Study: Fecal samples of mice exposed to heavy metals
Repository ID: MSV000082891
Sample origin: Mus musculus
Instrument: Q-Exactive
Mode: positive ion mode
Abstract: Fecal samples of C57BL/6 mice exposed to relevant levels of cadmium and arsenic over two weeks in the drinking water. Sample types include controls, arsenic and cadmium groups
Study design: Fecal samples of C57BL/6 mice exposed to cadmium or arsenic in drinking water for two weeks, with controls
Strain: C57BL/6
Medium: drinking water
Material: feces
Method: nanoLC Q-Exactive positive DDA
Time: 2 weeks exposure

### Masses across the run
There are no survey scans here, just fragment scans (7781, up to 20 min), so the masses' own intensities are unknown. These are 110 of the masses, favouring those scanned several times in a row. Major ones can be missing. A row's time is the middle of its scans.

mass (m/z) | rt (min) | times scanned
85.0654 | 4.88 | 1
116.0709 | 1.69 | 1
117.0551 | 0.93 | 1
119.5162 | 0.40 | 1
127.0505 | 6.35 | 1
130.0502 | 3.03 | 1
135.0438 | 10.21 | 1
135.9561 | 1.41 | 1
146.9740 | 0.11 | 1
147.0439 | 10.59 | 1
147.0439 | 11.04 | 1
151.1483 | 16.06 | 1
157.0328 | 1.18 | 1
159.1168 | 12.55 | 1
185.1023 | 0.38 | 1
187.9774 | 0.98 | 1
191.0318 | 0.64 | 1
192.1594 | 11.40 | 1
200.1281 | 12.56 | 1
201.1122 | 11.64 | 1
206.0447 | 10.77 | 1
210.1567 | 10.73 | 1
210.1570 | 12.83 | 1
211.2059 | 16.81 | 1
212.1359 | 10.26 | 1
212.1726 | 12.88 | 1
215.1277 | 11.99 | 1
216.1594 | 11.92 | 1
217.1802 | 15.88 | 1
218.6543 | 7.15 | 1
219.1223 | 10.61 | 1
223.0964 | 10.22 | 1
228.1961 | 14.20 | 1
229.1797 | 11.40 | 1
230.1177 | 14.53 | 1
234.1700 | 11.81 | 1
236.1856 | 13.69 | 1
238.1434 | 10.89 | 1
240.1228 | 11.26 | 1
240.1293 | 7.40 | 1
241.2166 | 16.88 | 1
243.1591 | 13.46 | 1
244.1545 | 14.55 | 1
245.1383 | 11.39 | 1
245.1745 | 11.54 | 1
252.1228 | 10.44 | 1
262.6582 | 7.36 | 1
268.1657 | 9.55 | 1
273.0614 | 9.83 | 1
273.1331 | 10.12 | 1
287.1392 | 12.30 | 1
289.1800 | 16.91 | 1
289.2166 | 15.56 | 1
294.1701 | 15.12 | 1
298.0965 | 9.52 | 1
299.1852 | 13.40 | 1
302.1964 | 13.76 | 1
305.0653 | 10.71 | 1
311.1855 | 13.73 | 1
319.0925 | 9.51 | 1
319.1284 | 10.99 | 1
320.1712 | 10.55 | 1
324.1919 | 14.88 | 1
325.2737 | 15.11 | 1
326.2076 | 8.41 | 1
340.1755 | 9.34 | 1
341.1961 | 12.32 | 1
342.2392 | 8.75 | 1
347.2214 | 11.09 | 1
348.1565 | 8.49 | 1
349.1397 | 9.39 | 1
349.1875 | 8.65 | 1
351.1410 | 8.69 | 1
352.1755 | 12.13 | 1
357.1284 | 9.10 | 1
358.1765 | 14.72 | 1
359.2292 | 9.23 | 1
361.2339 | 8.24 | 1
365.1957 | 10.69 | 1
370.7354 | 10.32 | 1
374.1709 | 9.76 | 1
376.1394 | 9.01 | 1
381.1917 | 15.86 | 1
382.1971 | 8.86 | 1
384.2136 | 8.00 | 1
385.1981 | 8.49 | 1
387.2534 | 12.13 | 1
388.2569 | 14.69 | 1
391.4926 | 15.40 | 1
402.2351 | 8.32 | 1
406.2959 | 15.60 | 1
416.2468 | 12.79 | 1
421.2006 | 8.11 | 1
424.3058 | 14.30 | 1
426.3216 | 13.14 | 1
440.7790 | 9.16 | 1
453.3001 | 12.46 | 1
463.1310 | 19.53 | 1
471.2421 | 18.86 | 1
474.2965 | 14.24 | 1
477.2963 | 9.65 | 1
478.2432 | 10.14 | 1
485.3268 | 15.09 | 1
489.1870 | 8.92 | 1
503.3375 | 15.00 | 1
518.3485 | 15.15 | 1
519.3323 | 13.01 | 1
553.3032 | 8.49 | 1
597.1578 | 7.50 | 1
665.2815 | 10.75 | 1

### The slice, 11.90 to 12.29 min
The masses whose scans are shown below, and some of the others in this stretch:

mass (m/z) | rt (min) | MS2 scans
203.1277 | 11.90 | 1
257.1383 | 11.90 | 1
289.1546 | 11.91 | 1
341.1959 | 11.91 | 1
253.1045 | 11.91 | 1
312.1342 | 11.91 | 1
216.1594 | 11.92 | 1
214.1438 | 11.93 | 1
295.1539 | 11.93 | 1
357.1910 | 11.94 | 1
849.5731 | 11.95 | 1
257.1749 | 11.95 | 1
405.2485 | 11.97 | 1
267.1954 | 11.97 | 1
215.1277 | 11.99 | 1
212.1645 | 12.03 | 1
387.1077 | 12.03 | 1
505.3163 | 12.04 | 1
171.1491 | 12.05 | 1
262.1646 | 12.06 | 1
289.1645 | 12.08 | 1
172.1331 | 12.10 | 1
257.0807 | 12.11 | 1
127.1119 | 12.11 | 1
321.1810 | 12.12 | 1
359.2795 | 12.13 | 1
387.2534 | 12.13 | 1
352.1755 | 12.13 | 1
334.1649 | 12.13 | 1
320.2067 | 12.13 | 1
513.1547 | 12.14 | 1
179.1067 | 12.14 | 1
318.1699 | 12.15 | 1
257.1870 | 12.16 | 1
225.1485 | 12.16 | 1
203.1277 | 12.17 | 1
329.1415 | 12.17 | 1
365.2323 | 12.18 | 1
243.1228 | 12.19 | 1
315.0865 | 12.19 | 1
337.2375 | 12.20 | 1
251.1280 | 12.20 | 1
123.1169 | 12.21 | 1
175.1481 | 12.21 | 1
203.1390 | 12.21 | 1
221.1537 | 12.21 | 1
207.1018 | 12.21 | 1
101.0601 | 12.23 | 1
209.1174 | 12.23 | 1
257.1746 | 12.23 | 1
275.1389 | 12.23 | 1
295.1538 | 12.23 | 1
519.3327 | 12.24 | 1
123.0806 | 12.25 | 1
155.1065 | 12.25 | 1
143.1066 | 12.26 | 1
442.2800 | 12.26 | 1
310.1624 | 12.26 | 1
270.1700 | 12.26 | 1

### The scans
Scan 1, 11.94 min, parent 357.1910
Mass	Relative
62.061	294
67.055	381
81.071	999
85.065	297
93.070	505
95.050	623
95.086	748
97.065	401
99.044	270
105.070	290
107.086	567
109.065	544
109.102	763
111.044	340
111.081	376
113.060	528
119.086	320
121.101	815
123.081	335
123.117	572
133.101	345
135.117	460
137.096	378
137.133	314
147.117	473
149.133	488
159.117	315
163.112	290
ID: Ion formula probably C18H29O7+. This ion alone may not settle the call.
Assigned peaks:
  163.112 C11H15O+ (loss of C7H14O6)
  159.117 C12H15+ (loss of C6H14O7)
  149.133 C11H17+
  147.117 C11H15+
  137.133 C10H17+
  137.096 C9H13O+
  135.117 C10H15+
  133.101 C10H13+
  123.117 C9H15+
  123.081 C8H11O+
  121.101 C9H13+
  119.086 C9H11+
  113.060 C6H9O2+
  111.081 C7H11O+
  111.044 C6H7O2+
  109.102 C8H13+
  109.065 C7H9O+
  107.086 C8H11+
  105.070 C8H9+
  99.044 C5H7O2+
  97.065 C6H9O+
  95.086 C7H11+
  95.050 C6H7O+
  93.070 C7H9+
  85.065 C5H9O+
  81.071 C6H9+
  67.055 C5H7+

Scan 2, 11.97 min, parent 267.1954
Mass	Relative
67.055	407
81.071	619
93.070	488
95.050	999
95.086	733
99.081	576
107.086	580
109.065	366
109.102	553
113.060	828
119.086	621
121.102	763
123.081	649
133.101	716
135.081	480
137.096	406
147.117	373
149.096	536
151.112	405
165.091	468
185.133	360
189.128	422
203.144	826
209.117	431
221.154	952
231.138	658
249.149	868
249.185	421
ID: Likely formula C16H26O3 ([M+H]+, ion C16H27O3+).
Assigned peaks:
  249.185 C16H25O2+ (loss of H2O)
  221.154 C14H21O2+ (loss of C2H6O)
  209.117 C12H17O3+ (loss of C4H10)
  203.144 C14H19O+
  189.128 C13H17O+
  185.133 C14H17+
  165.091 C10H13O2+ (loss of C6H14O)
  151.112 C10H15O+ (loss of C6H12O2)
  149.096 C10H13O+ (loss of C6H14O2)
  147.117 C11H15+ (loss of C5H12O3)
  137.096 C9H13O+ (loss of C7H14O2)
  135.081 C9H11O+ (loss of C7H16O2)
  133.101 C10H13+ (loss of C6H14O3)
  123.081 C8H11O+ (loss of C8H16O2)
  121.102 C9H13+ (loss of C7H14O3)
  119.086 C9H11+ (loss of C7H16O3)
  113.060 C6H9O2+ (loss of C10H18O)
  109.102 C8H13+ (loss of C8H14O3)
  109.065 C7H9O+ (loss of C9H18O2)
  107.086 C8H11+ (loss of C8H16O3)
  99.081 C6H11O+ (loss of C10H16O2)
  95.086 C7H11+ (loss of C9H16O3)
  95.050 C6H7O+ (loss of C10H20O2)
  93.070 C7H9+ (loss of C9H18O3)
  81.071 C6H9+ (loss of C10H18O3)
  67.055 C5H7+

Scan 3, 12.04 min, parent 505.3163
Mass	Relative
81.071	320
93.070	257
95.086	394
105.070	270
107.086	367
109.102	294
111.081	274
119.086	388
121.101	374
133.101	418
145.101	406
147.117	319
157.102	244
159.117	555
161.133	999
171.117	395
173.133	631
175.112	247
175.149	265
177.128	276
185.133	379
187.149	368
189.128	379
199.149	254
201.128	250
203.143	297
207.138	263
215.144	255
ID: Likely formula C29H44O7 ([M+H]+, ion C29H45O7+). A better scan would help confirm this.
Assigned peaks:
  215.144 C15H19O+
  207.138 C13H19O2+
  203.143 C14H19O+
  201.128 C14H17O+
  199.149 C15H19+
  189.128 C13H17O+
  187.149 C14H19+
  185.133 C14H17+
  177.128 C12H17O+
  175.149 C13H19+
  175.112 C12H15O+
  173.133 C13H17+
  171.117 C13H15+
  161.133 C12H17+
  159.117 C12H15+
  157.102 C12H13+
  147.117 C11H15+
  145.101 C11H13+
  133.101 C10H13+
  121.101 C9H13+
  119.086 C9H11+
  111.081 C7H11O+
  109.102 C8H13+
  107.086 C8H11+
  105.070 C8H9+
  95.086 C7H11+
  93.070 C7H9+
  81.071 C6H9+

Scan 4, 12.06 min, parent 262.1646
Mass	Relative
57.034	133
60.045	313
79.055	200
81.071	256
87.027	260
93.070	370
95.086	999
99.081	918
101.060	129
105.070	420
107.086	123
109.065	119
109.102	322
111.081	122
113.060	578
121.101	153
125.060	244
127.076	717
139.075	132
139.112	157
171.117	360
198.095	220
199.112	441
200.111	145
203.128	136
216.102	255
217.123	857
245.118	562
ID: Ion formula probably C12H24NO5+. A better scan would help confirm this.
Assigned peaks:
  203.128 C10H19O4+ (loss of C2H5NO)
  139.112 C9H15O+ (loss of C3H9NO4)
  139.075 C8H11O2+
  127.076 C7H11O2+ (loss of C5H13NO3)
  125.060 C7H9O2+
  121.101 C9H13+
  113.060 C6H9O2+ (loss of C6H15NO3)
  111.081 C7H11O+ (loss of C5H13NO4)
  109.102 C8H13+ (loss of C4H11NO5)
  109.065 C7H9O+
  107.086 C8H11+
  105.070 C8H9+
  101.060 C5H9O2+ (loss of C7H15NO3)
  99.081 C6H11O+ (loss of C6H13NO4)
  95.086 C7H11+ (loss of C5H13NO5)
  93.070 C7H9+
  81.071 C6H9+ (loss of C6H15NO5)
  79.055 C6H7+
  57.034 C3H5O+

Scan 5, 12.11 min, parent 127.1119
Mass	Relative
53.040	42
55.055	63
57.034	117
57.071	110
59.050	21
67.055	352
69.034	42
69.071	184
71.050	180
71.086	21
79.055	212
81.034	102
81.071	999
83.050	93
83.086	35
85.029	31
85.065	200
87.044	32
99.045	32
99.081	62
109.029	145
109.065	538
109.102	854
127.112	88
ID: Likely formula C8H14O ([M+H]+, ion C8H15O+).
Assigned peaks:
  127.112 precursor
  109.102 C8H13+ (loss of H2O)
  99.081 C6H11O+ (loss of C2H4)
  85.065 C5H9O+ (loss of C3H6)
  83.050 C5H7O+ (loss of C3H8)
  81.071 C6H9+ (loss of C2H6O)
  79.055 C6H7+
  71.050 C4H7O+ (loss of C4H8)
  69.071 C5H9+ (loss of C3H6O)
  69.034 C4H5O+ (loss of C4H10)
  67.055 C5H7+ (loss of C3H8O)
  57.071 C4H9+ (loss of C4H6O)
  57.034 C3H5O+ (loss of C5H10)
  55.055 C4H7+ (loss of C4H8O)
  53.040 C4H5+ (loss of C4H10O)

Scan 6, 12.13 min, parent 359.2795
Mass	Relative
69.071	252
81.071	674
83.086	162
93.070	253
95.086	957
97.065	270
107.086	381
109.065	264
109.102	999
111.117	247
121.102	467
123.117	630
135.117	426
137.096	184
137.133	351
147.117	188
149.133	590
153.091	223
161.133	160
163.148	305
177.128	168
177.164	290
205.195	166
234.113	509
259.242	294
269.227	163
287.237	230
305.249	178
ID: Likely formula C20H38O5 ([M+H]+, ion C20H39O5+). Class: Prenol lipids.
Assigned peaks:
  305.249 C20H33O2+ (loss of 3 H2O)
  287.237 C20H31O+
  269.227 C20H29+
  259.242 C19H31+
  177.164 C13H21+
  177.128 C12H17O+
  163.148 C12H19+
  161.133 C12H17+
  153.091 C9H13O2+
  149.133 C11H17+
  147.117 C11H15+
  137.133 C10H17+
  137.096 C9H13O+
  135.117 C10H15+
  123.117 C9H15+
  121.102 C9H13+
  111.117 C8H15+
  109.102 C8H13+
  109.065 C7H9O+
  107.086 C8H11+
  97.065 C6H9O+
  95.086 C7H11+
  93.070 C7H9+
  83.086 C6H11+
  81.071 C6H9+
  69.071 C5H9+

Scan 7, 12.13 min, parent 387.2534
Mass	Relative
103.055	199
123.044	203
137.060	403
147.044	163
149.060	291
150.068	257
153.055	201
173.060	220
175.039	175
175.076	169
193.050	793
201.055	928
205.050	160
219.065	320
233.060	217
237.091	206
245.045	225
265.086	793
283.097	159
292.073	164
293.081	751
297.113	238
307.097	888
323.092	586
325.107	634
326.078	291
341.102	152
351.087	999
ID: Ion formula probably C24H35O4+. Much of the strong signal is not assigned to this ion.

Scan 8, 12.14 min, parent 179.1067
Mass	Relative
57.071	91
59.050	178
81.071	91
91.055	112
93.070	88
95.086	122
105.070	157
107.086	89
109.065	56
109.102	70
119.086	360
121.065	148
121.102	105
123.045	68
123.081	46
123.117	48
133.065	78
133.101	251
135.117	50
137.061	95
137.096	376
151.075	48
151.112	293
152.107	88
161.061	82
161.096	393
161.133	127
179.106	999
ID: The ion is C11H15O2+.
Assigned peaks:
  179.106 precursor
  161.096 C11H13O+ (loss of H2O)
  151.112 C10H15O+ (loss of CO)
  151.075 C9H11O2+ (loss of C2H4)
  137.096 C9H13O+ (loss of C2H2O)
  137.061 C8H9O2+ (loss of C3H6)
  135.117 C10H15+ (loss of CO2)
  133.101 C10H13+ (loss of CH2O2)
  133.065 C9H9O+ (loss of C2H6O)
  123.117 C9H15+ (loss of C2O2)
  123.081 C8H11O+ (loss of C3H4O)
  123.045 C7H7O2+ (loss of C4H8)
  121.102 C9H13+ (loss of C2H2O2)
  121.065 C8H9O+ (loss of C3H6O)
  119.086 C9H11+ (loss of C2H4O2)
  109.102 C8H13+ (loss of C3H2O2)
  109.065 C7H9O+ (loss of C4H6O)
  107.086 C8H11+ (loss of C3H4O2)
  105.070 C8H9+ (loss of C3H6O2)
  95.086 C7H11+ (loss of C4H4O2)
  93.070 C7H9+ (loss of C4H6O2)
  91.055 C7H7+ (loss of C4H8O2)
  81.071 C6H9+ (loss of C5H6O2)
  59.050 C3H7O+ (loss of C8H8O)
  57.071 C4H9+ (loss of C7H6O2)

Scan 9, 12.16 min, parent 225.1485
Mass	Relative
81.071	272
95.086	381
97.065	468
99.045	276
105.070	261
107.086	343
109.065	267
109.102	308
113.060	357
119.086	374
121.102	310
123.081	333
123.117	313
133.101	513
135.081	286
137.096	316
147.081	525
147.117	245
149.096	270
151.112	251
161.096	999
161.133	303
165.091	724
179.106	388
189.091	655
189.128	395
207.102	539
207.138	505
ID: Mass differences fit H2O to 207.138, 2 H2O to 189.128, C2H6O to 179.106, CH2O2 + H2O to 161.133. Fragments with one fitting formula: 161.133 C12H17+, 147.117 C11H15+, 133.101 C10H13+, 123.117 C9H15+, 121.102 C9H13+, 119.086 C9H11+, 109.102 C8H13+, 109.065 C7H9O+, 107.086 C8H11+, 105.070 C8H9+, 99.045 C5H7O2+, 97.065 C6H9O+, 95.086 C7H11+, 81.071 C6H9+.

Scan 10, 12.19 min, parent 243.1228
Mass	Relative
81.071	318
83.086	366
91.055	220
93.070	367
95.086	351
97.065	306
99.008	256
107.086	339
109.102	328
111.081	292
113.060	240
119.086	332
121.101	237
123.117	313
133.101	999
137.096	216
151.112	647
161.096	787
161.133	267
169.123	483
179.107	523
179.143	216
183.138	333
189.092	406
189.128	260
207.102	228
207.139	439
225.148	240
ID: Likely formula C12H18O5 ([M+H]+, ion C12H19O5+).
Assigned peaks:
  207.102 C12H15O3+ (loss of 2 H2O)
  189.092 C12H13O2+ (loss of 3 H2O)
  179.107 C11H15O2+ (loss of CH2O2 + H2O)
  169.123 C10H17O2+ (loss of C2H2O3)
  161.096 C11H13O+
  151.112 C10H15O+ (loss of C2H4O4)
  137.096 C9H13O+ (loss of C3H6O4)
  133.101 C10H13+ (loss of C2H6O5)
  123.117 C9H15+ (loss of C3H4O5)
  121.101 C9H13+ (loss of C3H6O5)
  119.086 C9H11+ (loss of C3H8O5)
  113.060 C6H9O2+ (loss of C6H10O3)
  111.081 C7H11O+ (loss of C5H8O4)
  109.102 C8H13+ (loss of C4H6O5)
  107.086 C8H11+ (loss of C4H8O5)
  99.008 C4H3O3+ (loss of C8H16O2)
  97.065 C6H9O+ (loss of C6H10O4)
  95.086 C7H11+ (loss of C5H8O5)
  93.070 C7H9+ (loss of C5H10O5)
  91.055 C7H7+ (loss of C5H12O5)
  83.086 C6H11+ (loss of C6H8O5)
  81.071 C6H9+ (loss of C6H10O5)

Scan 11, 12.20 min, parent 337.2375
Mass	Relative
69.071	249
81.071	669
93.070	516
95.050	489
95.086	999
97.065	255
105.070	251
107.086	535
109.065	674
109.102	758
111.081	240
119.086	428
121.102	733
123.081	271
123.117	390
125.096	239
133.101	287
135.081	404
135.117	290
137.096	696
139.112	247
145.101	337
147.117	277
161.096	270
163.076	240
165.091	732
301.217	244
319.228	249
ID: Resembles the [M+H]+ spectrum of methyl (2E,4E,8E)-7,13-dihydroxy-4,8,12-trimethyltetradeca-2,4,8-trienoate (COC(=O)C=CC(C)=CCC(O)C(C)=CCCC(C)C(C)O, m/z 311.2217); the precursor differs by +C2H2. Formula C20H32O4, [M+H]+. The link is tentative.
Assigned peaks:
  165.091 C10H13O2+ (loss of C10H20O2)
  163.076 C10H11O2+ (loss of C10H22O2)
  161.096 C11H13O+ (loss of C9H20O3)
  147.117 C11H15+ (loss of C9H18O4)
  145.101 C11H13+ (loss of C9H20O4)
  137.096 C9H13O+
  135.117 C10H15+
  135.081 C9H11O+
  133.101 C10H13+
  125.096 C8H13O+
  123.117 C9H15+
  123.081 C8H11O+
  121.102 C9H13+
  119.086 C9H11+
  111.081 C7H11O+
  109.102 C8H13+
  109.065 C7H9O+
  107.086 C8H11+
  105.070 C8H9+
  97.065 C6H9O+
  95.086 C7H11+
  95.050 C6H7O+
  93.070 C7H9+
  81.071 C6H9+
  69.071 C5H9+

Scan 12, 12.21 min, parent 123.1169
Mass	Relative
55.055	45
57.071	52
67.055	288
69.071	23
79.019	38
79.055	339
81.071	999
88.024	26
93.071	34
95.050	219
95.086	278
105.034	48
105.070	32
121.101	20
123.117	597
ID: The ion is C9H15+.
Assigned peaks:
  123.117 precursor
  95.086 C7H11+ (loss of C2H4)
  81.071 C6H9+ (loss of C3H6)
  79.055 C6H7+ (loss of C3H8)
  67.055 C5H7+ (loss of C4H8)
  57.071 C4H9+ (loss of C5H6)
  55.055 C4H7+ (loss of C5H8)

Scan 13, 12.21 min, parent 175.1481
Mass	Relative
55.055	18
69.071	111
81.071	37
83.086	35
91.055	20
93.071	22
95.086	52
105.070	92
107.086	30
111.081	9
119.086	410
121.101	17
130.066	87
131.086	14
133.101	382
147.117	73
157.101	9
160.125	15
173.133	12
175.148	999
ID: The ion is C13H19+.
Ranked candidates for C13H20O [M+H-H2O]+:
  2,5,5-trimethyl-1,3,6,7-tetrahydronaphthalen-2-ol, CC1(O)CC=C2C(=CCCC2(C)C)C1 (0.12)
  CC1=CC2=CC(O)CC(C)(C)C2CC1 (in silico) (0.03)
  something else (0.85)
Assigned peaks:
  175.148 precursor
  147.117 C11H15+ (loss of C2H4)
  133.101 C10H13+ (loss of C3H6)
  121.101 C9H13+ (loss of C4H6)
  119.086 C9H11+ (loss of C4H8)
  107.086 C8H11+ (loss of C5H8)
  105.070 C8H9+ (loss of C5H10)
  95.086 C7H11+ (loss of C6H8)
  93.071 C7H9+ (loss of C6H10)
  91.055 C7H7+ (loss of C6H12)
  83.086 C6H11+ (loss of C7H8)
  81.071 C6H9+ (loss of C7H10)
  69.071 C5H9+ (loss of C8H10)
  55.055 C4H7+ (loss of C9H12)

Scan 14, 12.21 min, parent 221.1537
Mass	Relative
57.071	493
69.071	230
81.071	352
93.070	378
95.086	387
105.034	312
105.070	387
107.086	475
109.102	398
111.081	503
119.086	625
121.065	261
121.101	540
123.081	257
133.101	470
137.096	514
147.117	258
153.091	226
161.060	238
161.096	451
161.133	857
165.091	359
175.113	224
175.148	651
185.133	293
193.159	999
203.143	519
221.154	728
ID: The ion is C14H21O2+.
Assigned peaks:
  221.154 precursor
  203.143 C14H19O+ (loss of H2O)
  193.159 C13H21O+ (loss of CO)
  185.133 C14H17+ (loss of 2 H2O)
  175.148 C13H19+ (loss of CH2O2)
  175.113 C12H15O+ (loss of C2H6O)
  165.091 C10H13O2+ (loss of C4H8)
  161.133 C12H17+ (loss of C2H4O2)
  161.096 C11H13O+ (loss of C3H8O)
  153.091 C9H13O2+ (loss of C5H8)
  147.117 C11H15+ (loss of C3H6O2)
  137.096 C9H13O+ (loss of C5H8O)
  133.101 C10H13+ (loss of C4H8O2)
  123.081 C8H11O+ (loss of C6H10O)
  121.101 C9H13+ (loss of C5H8O2)
  121.065 C8H9O+ (loss of C6H12O)
  119.086 C9H11+ (loss of C5H10O2)
  111.081 C7H11O+ (loss of C7H10O)
  109.102 C8H13+ (loss of C6H8O2)
  107.086 C8H11+ (loss of C6H10O2)
  105.070 C8H9+ (loss of C6H12O2)
  105.034 C7H5O+ (loss of C7H16O)
  95.086 C7H11+ (loss of C7H10O2)
  93.070 C7H9+ (loss of C7H12O2)
  81.071 C6H9+ (loss of C8H12O2)
  69.071 C5H9+ (loss of C9H12O2)
  57.071 C4H9+ (loss of C10H12O2)

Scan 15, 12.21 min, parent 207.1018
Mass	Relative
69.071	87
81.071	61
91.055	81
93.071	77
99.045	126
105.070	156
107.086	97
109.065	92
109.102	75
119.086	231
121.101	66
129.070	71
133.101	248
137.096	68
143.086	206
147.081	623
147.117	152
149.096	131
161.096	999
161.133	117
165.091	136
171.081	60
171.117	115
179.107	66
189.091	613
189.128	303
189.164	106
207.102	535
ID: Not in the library, but it fragments like Terrecyclic Acid (C=C1C(=O)CC2C3CCC(C(=O)O)C12CC3(C)C) offset by -42.0470 = -C3H6. Likely C12H14O3, observed as [M+H]+. Treat the relationship as a lead only.
Assigned peaks:
  207.102 precursor
  189.091 C12H13O2+ (loss of H2O)
  179.107 C11H15O2+ (loss of CO)
  171.081 C12H11O+ (loss of 2 H2O)
  165.091 C10H13O2+ (loss of C2H2O)
  161.096 C11H13O+ (loss of CH2O2)
  147.081 C10H11O+ (loss of C2H4O2)
  143.086 C11H11+ (loss of CH2O2 + H2O)
  133.101 C10H13+ (loss of C2H2O3)
  129.070 C10H9+ (loss of C2H6O3)
  121.101 C9H13+ (loss of C3H2O3)
  119.086 C9H11+ (loss of C3H4O3)
  109.065 C7H9O+ (loss of C5H6O2)
  107.086 C8H11+ (loss of C4H4O3)
  105.070 C8H9+ (loss of C4H6O3)
  93.071 C7H9+ (loss of C5H6O3)
  91.055 C7H7+ (loss of C5H8O3)

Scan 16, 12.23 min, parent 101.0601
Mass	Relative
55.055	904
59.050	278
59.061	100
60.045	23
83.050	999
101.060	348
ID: The ion is C5H9O2+. Class: Lactones.
Assigned peaks:
  101.060 precursor
  83.050 C5H7O+ (loss of H2O)
  59.050 C3H7O+ (loss of C2H2O)
  55.055 C4H7+ (loss of CH2O2)

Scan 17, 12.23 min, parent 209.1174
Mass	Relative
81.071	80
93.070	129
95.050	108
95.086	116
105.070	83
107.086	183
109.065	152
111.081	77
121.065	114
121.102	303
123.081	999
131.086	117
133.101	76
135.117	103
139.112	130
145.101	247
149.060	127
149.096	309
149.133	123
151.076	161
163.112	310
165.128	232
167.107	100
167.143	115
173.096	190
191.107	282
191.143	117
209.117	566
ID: The ion is C12H17O3+.
Assigned peaks:
  209.117 precursor
  191.107 C12H15O2+ (loss of H2O)
  173.096 C12H13O+ (loss of 2 H2O)
  167.107 C10H15O2+ (loss of C2H2O)
  165.128 C11H17O+ (loss of CO2)
  163.112 C11H15O+ (loss of CH2O2)
  151.076 C9H11O2+ (loss of C3H6O)
  149.096 C10H13O+ (loss of C2H4O2)
  149.060 C9H9O2+ (loss of C3H8O)
  145.101 C11H13+ (loss of CH2O2 + H2O)
  139.112 C9H15O+ (loss of C3H2O2)
  135.117 C10H15+ (loss of C2H2O3)
  133.101 C10H13+ (loss of C2H4O3)
  131.086 C10H11+ (loss of C2H6O3)
  123.081 C8H11O+ (loss of C4H6O2)
  121.102 C9H13+ (loss of C3H4O3)
  121.065 C8H9O+ (loss of C4H8O2)
  111.081 C7H11O+ (loss of C5H6O2)
  109.065 C7H9O+ (loss of C5H8O2)
  107.086 C8H11+ (loss of C4H6O3)
  105.070 C8H9+ (loss of C4H8O3)
  95.086 C7H11+ (loss of C5H6O3)
  95.050 C6H7O+ (loss of C6H10O2)
  93.070 C7H9+ (loss of C5H8O3)
  81.071 C6H9+ (loss of C6H8O3)

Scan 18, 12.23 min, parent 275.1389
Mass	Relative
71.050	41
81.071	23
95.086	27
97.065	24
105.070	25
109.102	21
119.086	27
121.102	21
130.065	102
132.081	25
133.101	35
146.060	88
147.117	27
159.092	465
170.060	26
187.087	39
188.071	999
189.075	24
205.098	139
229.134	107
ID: Likely formula C15H18N2O3 ([M+H]+, ion C15H19N2O3+). Class: Carboxylic acids and derivatives.
Ranked candidates for C15H18N2O3 [M+H]+:
  3-(1H-indol-3-yl)-2-(2-methylpropanamido)propanoic acid, CC(C)C(=O)NC(Cc1c[nH]c2ccccc12)C(=O)O (0.07)
  C4:0 N-Acyl Tryptophan, CCCC(=O)NC(Cc1c[nH]c2ccccc12)C(=O)O (in silico) (0.05)
  something else (0.88)
Assigned peaks:
  229.134 C14H17N2O+ (loss of CH2O2)
  205.098 C11H13N2O2+ (loss of C4H6O)
  188.071 C11H10NO2+ (loss of C4H9NO)
  159.092 C10H11N2+ (loss of C5H8O3)
  146.060 C9H8NO+ (loss of C6H11NO2)
  130.065 C9H8N+ (loss of C6H11NO3)
  71.050 C4H7O+

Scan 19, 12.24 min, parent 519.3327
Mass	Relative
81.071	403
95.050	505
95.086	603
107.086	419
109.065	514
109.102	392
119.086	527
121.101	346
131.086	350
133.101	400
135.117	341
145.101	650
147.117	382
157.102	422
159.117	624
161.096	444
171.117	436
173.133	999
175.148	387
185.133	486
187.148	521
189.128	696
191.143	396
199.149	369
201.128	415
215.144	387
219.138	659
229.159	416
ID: Likely formula C30H46O7 ([M+H]+, ion C30H47O7+).
Assigned peaks:
  229.159 C16H21O+
  219.138 C14H19O2+
  215.144 C15H19O+
  201.128 C14H17O+
  199.149 C15H19+
  191.143 C13H19O+
  189.128 C13H17O+
  187.148 C14H19+
  185.133 C14H17+
  175.148 C13H19+
  173.133 C13H17+
  171.117 C13H15+
  161.096 C11H13O+
  159.117 C12H15+
  157.102 C12H13+
  147.117 C11H15+
  145.101 C11H13+
  135.117 C10H15+
  133.101 C10H13+
  131.086 C10H11+
  121.101 C9H13+
  119.086 C9H11+
  109.102 C8H13+
  109.065 C7H9O+
  107.086 C8H11+
  95.086 C7H11+
  95.050 C6H7O+
  81.071 C6H9+

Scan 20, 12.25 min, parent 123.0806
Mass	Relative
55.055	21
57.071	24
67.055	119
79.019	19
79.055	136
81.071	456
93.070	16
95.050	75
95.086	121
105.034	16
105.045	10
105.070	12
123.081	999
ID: The ion is C8H11O+.
Assigned peaks:
  123.081 precursor
  95.086 C7H11+ (loss of CO)
  95.050 C6H7O+ (loss of C2H4)
  81.071 C6H9+ (loss of C2H2O)
  79.055 C6H7+ (loss of C2H4O)
  79.019 C5H3O+ (loss of C3H8)
  67.055 C5H7+ (loss of C3H4O)
  57.071 C4H9+ (loss of C4H2O)
  55.055 C4H7+ (loss of C4H4O)

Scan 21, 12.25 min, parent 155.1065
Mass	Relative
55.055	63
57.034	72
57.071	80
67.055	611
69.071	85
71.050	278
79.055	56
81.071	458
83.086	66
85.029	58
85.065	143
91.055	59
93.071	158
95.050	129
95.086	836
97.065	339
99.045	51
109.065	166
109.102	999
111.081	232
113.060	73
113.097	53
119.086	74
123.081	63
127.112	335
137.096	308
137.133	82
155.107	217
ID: The ion is C9H15O2+.
Assigned peaks:
  155.107 precursor
  137.096 C9H13O+ (loss of H2O)
  127.112 C8H15O+ (loss of CO)
  123.081 C8H11O+ (loss of CH4O)
  119.086 C9H11+ (loss of 2 H2O)
  113.097 C7H13O+ (loss of C2H2O)
  113.060 C6H9O2+ (loss of C3H6)
  111.081 C7H11O+ (loss of C2H4O)
  109.102 C8H13+ (loss of CH2O2)
  109.065 C7H9O+ (loss of C2H6O)
  99.045 C5H7O2+ (loss of C4H8)
  97.065 C6H9O+ (loss of C3H6O)
  95.086 C7H11+ (loss of C2H4O2)
  95.050 C6H7O+ (loss of C3H8O)
  93.071 C7H9+ (loss of C2H6O2)
  91.055 C7H7+
  85.065 C5H9O+ (loss of C4H6O)
  85.029 C4H5O2+ (loss of C5H10)
  83.086 C6H11+ (loss of C3H4O2)
  81.071 C6H9+ (loss of C3H6O2)
  79.055 C6H7+ (loss of C3H8O2)
  71.050 C4H7O+ (loss of C5H8O)
  69.071 C5H9+ (loss of C4H6O2)
  67.055 C5H7+ (loss of C4H8O2)
  57.071 C4H9+ (loss of C5H6O2)
  57.034 C3H5O+ (loss of C6H10O)
  55.055 C4H7+ (loss of C5H8O2)

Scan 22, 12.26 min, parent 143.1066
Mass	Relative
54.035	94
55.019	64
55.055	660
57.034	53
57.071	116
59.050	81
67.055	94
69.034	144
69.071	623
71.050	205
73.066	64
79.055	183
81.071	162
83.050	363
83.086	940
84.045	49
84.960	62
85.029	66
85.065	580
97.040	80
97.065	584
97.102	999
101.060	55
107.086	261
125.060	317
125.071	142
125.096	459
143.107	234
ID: Likely formula C8H14O2 ([M+H]+, ion C8H15O2+).
Assigned peaks:
  143.107 precursor
  125.096 C8H13O+ (loss of H2O)
  107.086 C8H11+ (loss of 2 H2O)
  101.060 C5H9O2+ (loss of C3H6)
  97.102 C7H13+ (loss of CH2O2)
  97.065 C6H9O+ (loss of C2H6O)
  85.065 C5H9O+ (loss of C3H6O)
  85.029 C4H5O2+ (loss of C4H10)
  83.086 C6H11+ (loss of C2H4O2)
  83.050 C5H7O+ (loss of C3H8O)
  81.071 C6H9+ (loss of C2H6O2)
  79.055 C6H7+
  73.066 C4H9O+ (loss of C4H6O)
  71.050 C4H7O+ (loss of C4H8O)
  69.071 C5H9+ (loss of C3H6O2)
  69.034 C4H5O+ (loss of C4H10O)
  67.055 C5H7+ (loss of C3H8O2)
  59.050 C3H7O+ (loss of C5H8O)
  57.071 C4H9+ (loss of C4H6O2)
  57.034 C3H5O+ (loss of C5H10O)
  55.055 C4H7+ (loss of C4H8O2)
  55.019 C3H3O+ (loss of C5H12O)

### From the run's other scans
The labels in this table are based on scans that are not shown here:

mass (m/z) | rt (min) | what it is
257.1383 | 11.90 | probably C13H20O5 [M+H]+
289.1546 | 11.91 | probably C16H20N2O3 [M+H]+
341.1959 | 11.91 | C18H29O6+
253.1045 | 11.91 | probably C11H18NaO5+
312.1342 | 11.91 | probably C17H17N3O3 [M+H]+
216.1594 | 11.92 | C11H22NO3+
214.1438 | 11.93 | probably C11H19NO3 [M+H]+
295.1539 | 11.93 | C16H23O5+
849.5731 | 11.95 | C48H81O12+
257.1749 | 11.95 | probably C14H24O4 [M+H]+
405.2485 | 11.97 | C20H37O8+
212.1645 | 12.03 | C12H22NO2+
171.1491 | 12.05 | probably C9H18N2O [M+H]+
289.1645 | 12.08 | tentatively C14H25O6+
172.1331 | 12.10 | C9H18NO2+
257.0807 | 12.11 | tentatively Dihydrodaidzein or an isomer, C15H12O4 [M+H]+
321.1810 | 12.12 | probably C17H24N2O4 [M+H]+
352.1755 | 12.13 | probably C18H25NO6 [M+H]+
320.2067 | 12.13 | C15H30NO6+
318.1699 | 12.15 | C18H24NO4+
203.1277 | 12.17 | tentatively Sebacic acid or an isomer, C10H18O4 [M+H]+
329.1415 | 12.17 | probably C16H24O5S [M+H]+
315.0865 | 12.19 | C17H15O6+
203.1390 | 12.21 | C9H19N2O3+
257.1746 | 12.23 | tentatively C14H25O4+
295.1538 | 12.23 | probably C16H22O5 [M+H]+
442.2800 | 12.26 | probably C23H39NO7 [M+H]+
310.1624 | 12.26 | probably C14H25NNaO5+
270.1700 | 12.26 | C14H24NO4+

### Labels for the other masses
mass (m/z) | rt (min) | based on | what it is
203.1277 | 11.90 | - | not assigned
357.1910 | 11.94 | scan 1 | tentatively C18H29O7+
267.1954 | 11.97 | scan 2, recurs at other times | probably C16H26O3 [M+H]+ (perhaps background, or a peak's tail)
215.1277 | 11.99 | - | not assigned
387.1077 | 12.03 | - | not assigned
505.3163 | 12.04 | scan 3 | probably C29H44O7 [M+H]+
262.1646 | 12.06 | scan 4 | tentatively C12H24NO5+
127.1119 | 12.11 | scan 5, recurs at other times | probably C8H14O [M+H]+ (perhaps background, or a peak's tail)
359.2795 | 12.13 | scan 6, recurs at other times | probably C20H38O5 [M+H]+ (perhaps background, or a peak's tail)
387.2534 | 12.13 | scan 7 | tentatively C24H35O4+ (the spectrum may be mixed)
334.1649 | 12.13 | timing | probably [M+H-H2O]+ of the molecule that gives 352.1755 (C18H25NO6)
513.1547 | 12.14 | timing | probably [2M+H]+ of the molecule that gives 257.0807 (tentatively Dihydrodaidzein or an isomer)
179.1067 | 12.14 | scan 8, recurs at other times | C11H15O2+ (perhaps background, or a peak's tail)
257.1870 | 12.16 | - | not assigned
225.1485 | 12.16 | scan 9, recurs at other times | not assigned (perhaps background, or a peak's tail)
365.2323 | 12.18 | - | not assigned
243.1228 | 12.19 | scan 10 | probably C12H18O5 [M+H]+
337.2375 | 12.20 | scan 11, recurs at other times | probably C20H32O4 [M+H]+ (perhaps background, or a peak's tail)
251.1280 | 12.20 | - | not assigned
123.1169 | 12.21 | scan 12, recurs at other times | C9H15+ (perhaps background, or a peak's tail)
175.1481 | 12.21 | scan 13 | C13H19+
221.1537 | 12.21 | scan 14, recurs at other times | C14H21O2+ (perhaps background, or a peak's tail)
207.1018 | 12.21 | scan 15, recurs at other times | probably C12H14O3 [M+H]+ (perhaps background, or a peak's tail)
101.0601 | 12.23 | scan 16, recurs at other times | C5H9O2+ (perhaps background, or a peak's tail)
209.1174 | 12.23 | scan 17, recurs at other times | C12H17O3+ (perhaps background, or a peak's tail)
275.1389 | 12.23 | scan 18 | probably C15H18N2O3 [M+H]+
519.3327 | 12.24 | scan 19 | probably C30H46O7 [M+H]+
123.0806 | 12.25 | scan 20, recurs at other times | C8H11O+ (perhaps background, or a peak's tail)
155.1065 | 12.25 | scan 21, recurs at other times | C9H15O2+ (perhaps background, or a peak's tail)
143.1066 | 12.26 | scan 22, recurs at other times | probably C8H14O2 [M+H]+ (perhaps background, or a peak's tail)

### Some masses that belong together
- At 12.11 min, 2 masses probably come from one molecule, tentatively Dihydrodaidzein or an isomer (C15H12O4): 257.0807 [M+H]+ and 513.1547 [2M+H]+.
- At 12.13 min, 2 masses probably come from one molecule, C18H25NO6: 352.1755 [M+H]+ and 334.1649 [M+H-H2O]+.